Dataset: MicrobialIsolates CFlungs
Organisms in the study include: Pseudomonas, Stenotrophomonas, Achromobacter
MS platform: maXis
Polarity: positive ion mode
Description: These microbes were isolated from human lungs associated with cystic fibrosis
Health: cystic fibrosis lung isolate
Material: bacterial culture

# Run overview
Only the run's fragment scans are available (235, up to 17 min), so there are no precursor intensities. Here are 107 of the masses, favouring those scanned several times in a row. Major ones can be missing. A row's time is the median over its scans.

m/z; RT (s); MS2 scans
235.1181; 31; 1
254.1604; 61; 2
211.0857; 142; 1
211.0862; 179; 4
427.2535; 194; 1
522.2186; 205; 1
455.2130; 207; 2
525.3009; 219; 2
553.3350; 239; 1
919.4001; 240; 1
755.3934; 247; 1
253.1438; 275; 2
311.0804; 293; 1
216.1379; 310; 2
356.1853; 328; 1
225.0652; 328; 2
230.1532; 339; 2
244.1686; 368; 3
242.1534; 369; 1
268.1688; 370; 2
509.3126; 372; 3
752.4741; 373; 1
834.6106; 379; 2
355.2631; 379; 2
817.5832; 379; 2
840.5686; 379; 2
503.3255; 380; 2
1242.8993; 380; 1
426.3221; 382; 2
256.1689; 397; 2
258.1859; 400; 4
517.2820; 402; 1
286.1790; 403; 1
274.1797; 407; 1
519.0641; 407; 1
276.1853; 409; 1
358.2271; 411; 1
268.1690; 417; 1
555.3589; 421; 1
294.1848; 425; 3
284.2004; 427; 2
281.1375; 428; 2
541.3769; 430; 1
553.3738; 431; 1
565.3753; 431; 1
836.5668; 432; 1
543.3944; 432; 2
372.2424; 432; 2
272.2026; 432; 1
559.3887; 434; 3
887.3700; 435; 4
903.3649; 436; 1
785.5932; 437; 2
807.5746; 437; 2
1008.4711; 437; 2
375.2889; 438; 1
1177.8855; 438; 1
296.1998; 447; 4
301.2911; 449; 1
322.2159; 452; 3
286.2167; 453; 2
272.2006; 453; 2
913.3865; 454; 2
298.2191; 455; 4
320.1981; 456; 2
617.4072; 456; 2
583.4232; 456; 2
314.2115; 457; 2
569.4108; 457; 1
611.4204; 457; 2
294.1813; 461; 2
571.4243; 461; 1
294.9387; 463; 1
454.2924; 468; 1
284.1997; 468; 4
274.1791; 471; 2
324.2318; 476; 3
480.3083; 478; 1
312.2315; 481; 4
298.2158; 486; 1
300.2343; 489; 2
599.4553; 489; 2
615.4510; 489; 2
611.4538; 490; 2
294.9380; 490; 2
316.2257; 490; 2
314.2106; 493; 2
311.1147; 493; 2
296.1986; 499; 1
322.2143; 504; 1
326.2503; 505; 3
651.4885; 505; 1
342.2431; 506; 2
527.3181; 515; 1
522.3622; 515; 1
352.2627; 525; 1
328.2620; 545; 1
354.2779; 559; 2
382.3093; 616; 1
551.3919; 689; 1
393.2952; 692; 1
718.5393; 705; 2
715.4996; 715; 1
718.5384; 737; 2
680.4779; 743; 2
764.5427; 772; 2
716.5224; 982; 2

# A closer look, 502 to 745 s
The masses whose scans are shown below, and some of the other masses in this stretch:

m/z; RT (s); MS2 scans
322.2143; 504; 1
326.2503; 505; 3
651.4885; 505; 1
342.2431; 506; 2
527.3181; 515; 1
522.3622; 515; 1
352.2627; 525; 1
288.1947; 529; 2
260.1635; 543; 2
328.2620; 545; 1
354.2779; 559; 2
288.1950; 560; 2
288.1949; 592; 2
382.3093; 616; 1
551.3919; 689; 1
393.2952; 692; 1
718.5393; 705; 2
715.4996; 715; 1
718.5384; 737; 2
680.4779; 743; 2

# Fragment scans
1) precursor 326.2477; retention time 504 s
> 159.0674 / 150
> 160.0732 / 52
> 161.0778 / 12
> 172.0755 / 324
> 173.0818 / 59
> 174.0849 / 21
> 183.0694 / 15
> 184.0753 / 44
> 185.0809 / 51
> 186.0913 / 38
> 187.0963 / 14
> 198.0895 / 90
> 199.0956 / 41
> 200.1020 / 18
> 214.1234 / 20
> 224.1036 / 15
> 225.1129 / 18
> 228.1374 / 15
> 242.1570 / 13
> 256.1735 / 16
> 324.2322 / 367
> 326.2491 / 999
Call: Likely formula C22H31NO ([M+H]+, ion C22H32NO+). Confidence 0.95.
Assigned peaks: 326.2491 = C22H32NO+ (precursor); 228.1374 = C15H18NO+ (C7H14 lost); 214.1234 = C14H16NO+; 198.0895 = C13H12NO+; 186.0913 = C12H12NO+; 184.0753 = C12H10NO+; 172.0755 = C11H10NO+; 159.0674 = C10H9NO+•

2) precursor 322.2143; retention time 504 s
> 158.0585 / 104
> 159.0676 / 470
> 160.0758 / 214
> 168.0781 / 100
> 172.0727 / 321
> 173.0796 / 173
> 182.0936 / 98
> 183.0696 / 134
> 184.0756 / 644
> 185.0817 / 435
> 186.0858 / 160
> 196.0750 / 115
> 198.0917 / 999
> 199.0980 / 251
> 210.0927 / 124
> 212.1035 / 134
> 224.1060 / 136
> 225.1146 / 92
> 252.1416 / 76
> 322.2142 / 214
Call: Ranked ion formulas (unconfirmed): C22H28NO+ 0.22.

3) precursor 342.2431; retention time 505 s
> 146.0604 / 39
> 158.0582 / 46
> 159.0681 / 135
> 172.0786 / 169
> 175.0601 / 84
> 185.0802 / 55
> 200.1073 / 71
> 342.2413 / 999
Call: The ion is C22H32NO2+.

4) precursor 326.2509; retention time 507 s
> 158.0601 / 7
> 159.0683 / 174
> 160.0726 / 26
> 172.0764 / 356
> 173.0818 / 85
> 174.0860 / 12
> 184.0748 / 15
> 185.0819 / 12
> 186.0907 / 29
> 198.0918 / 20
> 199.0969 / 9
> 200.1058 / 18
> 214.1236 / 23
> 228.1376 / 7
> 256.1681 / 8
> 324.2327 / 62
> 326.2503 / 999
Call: Ranked ion formulas (unconfirmed): C19H36NOS+ 0.18.

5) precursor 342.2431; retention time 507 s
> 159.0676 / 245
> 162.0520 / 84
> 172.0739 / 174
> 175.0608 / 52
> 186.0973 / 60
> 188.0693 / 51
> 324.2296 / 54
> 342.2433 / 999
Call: The ion is C22H32NO2+. This scan alone may not settle the call.

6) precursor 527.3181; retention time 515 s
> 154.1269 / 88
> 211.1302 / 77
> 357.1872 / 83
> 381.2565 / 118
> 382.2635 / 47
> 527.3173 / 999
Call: The ion is C26H48NaO9+. This ion alone may not settle the call.

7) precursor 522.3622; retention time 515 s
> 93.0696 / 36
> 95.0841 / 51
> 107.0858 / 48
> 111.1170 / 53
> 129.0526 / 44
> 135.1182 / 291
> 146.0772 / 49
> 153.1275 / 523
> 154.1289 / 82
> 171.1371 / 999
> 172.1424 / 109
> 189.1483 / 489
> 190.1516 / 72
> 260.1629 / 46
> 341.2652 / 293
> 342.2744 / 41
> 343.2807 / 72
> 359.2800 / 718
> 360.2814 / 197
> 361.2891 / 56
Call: Likely formula C26H48O9 ([M+NH4]+, ion C26H52NO9+). Confidence 0.99. Likely class: Fatty Acyls.
Assigned peaks: 359.2800 = C20H39O5+; 260.1629 = C16H22NO2+; 189.1483 = C10H21O3+; 171.1371 = C10H19O2+; 153.1275 = C10H17O+; 111.1170 = C8H15+; 107.0858 = C8H11+

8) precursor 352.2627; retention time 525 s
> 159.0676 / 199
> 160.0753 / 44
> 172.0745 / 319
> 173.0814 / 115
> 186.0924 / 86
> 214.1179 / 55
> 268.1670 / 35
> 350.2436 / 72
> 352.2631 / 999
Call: Tentatively 2-pentadeca-6,9-dienyl-1H-quinolin-4-one, CCCCCC=CCC=CCCCCCc1cc(=O)c2ccccc2[nH]1 or a related isomer (C24H33NO, [M+H]+). Confidence 0.56.
Assigned peaks: 352.2631 = C24H34NO+ (precursor); 268.1670 = C18H22NO+ (C6H12 lost); 172.0745 = C11H10NO+; 160.0753 = C10H10NO+; 159.0676 = C10H9NO+•

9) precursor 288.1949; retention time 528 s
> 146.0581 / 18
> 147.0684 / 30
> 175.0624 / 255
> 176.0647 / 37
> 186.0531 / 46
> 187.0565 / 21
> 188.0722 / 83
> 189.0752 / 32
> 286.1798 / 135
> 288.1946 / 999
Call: The ion is C18H26NO2+.

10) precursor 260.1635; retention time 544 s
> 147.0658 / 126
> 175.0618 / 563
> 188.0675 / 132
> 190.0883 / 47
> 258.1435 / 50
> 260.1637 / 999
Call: Best ion formula, uncertain: C16H22NO2+. This scan alone may not settle the call. Confidence 0.69.
Assigned peaks: 260.1637 = C16H22NO2+ (precursor); 175.0618 = C10H9NO2+•
Possible structures for C16H21NO2 [M+H]+ (probability): 2-heptyl-3-hydroxy-4(1H)-Quinolone, CCCCCCCc1nc2ccccc2c(O)c1O, p=12%; none of these, p=88%

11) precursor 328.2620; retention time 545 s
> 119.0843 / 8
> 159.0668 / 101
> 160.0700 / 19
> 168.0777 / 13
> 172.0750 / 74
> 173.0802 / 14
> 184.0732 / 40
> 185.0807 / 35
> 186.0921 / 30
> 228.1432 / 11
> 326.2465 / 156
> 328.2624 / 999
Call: The ion is C22H34NO+.

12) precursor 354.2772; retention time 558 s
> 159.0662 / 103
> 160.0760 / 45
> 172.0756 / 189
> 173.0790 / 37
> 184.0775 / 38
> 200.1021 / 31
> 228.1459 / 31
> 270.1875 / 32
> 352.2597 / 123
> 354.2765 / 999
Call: Best ion formula, uncertain: C24H36NO+. This scan alone may not settle the call.

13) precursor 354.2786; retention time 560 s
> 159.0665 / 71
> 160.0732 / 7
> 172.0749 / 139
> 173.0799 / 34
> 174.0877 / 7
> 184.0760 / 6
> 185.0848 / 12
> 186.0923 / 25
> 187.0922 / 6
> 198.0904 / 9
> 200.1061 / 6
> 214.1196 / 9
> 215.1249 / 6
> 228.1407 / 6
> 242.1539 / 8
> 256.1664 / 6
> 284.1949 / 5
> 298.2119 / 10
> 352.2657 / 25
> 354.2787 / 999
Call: Likely formula C24H35NO ([M+H]+, ion C24H36NO+). This scan alone may not settle the call. Confidence 0.91.
Assigned peaks: 354.2787 = C24H36NO+ (precursor); 242.1539 = C16H20NO+; 200.1061 = C13H14NO+; 198.0904 = C13H12NO+; 186.0923 = C12H12NO+; 184.0760 = C12H10NO+; 172.0749 = C11H10NO+; 159.0665 = C10H9NO+•
Possible structures for C24H35NO [M+H]+ (probability): CCCCCCCCC=CCCCCCc1cc(=O)c2ccccc2[nH]1 (in silico), p=10%; none of these, p=90%

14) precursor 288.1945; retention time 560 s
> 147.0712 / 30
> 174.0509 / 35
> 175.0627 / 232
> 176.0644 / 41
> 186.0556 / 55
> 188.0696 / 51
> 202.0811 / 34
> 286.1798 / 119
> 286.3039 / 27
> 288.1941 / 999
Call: The ion is C18H26NO2+.

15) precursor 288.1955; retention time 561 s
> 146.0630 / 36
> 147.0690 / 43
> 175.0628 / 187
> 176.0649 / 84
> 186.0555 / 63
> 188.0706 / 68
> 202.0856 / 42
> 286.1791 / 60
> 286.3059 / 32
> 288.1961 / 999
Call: The ion is C18H26NO2+.

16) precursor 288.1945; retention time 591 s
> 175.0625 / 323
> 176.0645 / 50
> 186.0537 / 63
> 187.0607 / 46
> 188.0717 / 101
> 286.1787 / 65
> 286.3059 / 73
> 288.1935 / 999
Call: The ion is C18H26NO2+. This scan alone may not settle the call.

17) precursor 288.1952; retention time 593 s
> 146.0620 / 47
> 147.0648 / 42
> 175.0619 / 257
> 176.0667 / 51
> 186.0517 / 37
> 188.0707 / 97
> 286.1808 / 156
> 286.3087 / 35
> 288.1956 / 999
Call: The ion is C18H26NO2+.

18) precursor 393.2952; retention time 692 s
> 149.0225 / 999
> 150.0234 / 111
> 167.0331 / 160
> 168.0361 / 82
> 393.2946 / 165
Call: Likely formula C22H42O4 ([M+Na]+, ion C22H42NaO4+).

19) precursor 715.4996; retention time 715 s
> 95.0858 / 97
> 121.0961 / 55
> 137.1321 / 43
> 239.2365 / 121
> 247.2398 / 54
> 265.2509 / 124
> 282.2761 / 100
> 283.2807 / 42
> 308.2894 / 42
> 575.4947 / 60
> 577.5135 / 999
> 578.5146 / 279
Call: By mass alone: 121.0961 C4H13N2O2+, 95.0858 C7H11+.

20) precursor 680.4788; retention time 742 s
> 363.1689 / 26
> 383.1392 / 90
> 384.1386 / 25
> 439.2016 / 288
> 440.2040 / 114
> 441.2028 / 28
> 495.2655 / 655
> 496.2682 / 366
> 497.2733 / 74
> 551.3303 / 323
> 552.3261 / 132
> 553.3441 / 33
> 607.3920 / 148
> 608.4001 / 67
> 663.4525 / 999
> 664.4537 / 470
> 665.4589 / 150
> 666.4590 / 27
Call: Likely Tris(2,4-di-tert-butylphenyl)phosphate, CC(C)(C)c1ccc(OP(=O)(Oc2ccc(C(C)(C)C)cc2C(C)(C)C)Oc2ccc(C(C)(C)C)cc2C(C)(C)C)c(C(C)(C)C)c1 (C42H63O4P, [M+NH4]+). Confidence 0.79.
Assigned peaks: 663.4525 = C42H64O4P+ (NH3 lost); 607.3920 = C38H56O4P+ (C4H11N lost); 552.3261 = C33H47NO4P+; 551.3303 = C34H48O4P+; 495.2655 = C30H40O4P+; 439.2016 = C26H32O4P+; 383.1392 = C22H24O4P+
Possible structures for C42H63O4P [M+NH4]+ (probability): Tris(2,4-di-tert-butylphenyl)phosphate, CC(C)(C)c1ccc(OP(=O)(Oc2ccc(C(C)(C)C)cc2C(C)(C)C)Oc2ccc(C(C)(C)C)cc2C(C)(C)C)c(C(C)(C)C)c1, p=79%; none of these, p=21%

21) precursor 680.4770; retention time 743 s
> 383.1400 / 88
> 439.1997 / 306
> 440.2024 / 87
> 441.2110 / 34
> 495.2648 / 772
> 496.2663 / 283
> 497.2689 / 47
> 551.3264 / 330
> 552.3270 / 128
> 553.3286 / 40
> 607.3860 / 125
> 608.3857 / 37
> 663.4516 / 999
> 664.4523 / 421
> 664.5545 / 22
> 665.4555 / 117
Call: Best ion formula, uncertain: C42H67NO4P+. Confidence 0.86.
Assigned peaks: 663.4516 = C42H64O4P+ (NH3 lost); 607.3860 = C38H56O4P+ (C4H11N lost); 551.3264 = C34H48O4P+; 495.2648 = C30H40O4P+; 439.1997 = C26H32O4P+; 383.1400 = C22H24O4P+

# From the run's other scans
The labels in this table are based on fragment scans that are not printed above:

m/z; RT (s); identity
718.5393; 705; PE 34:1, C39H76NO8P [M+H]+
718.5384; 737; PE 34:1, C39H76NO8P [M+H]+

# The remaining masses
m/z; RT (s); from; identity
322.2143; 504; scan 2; unassigned
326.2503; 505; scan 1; probably C22H31NO [M+H]+
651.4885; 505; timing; probably [2M+H]+ of the molecule that gives 326.2503 (C22H31NO)
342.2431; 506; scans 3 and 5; probably C22H32NO2+
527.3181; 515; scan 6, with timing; probably [M+Na]+ of the molecule that gives 522.3622 (C26H48O9)
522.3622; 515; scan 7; probably C26H48O9 [M+NH4]+
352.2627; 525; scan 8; tentatively 2-pentadeca-6,9-dienyl-1H-quinolin-4-one or an isomer, C24H33NO [M+H]+
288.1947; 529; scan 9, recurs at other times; probably C18H26NO2+ (perhaps background, or a peak's tail)
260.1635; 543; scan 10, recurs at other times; tentatively C16H22NO2+ (perhaps background, or a peak's tail)
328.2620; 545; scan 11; probably C22H34NO+
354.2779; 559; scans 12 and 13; probably C24H35NO [M+H]+
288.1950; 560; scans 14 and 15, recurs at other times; probably C18H26NO2+ (perhaps background, or a peak's tail)
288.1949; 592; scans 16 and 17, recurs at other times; probably C18H26NO2+ (perhaps background, or a peak's tail)
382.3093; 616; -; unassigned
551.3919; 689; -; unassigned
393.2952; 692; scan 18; probably C22H42O4 [M+Na]+
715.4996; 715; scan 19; unassigned
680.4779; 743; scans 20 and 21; likely Tris(2,4-di-tert-butylphenyl)phosphate, C42H63O4P [M+NH4]+, usually a lab contaminant

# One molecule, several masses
- At 505 s, 2 masses probably come from one molecule, C22H31NO: 326.2503 [M+H]+ and 651.4885 [2M+H]+.
- At 515 s, 2 masses probably come from one molecule, C26H48O9: 522.3622 [M+NH4]+ and 527.3181 [M+Na]+.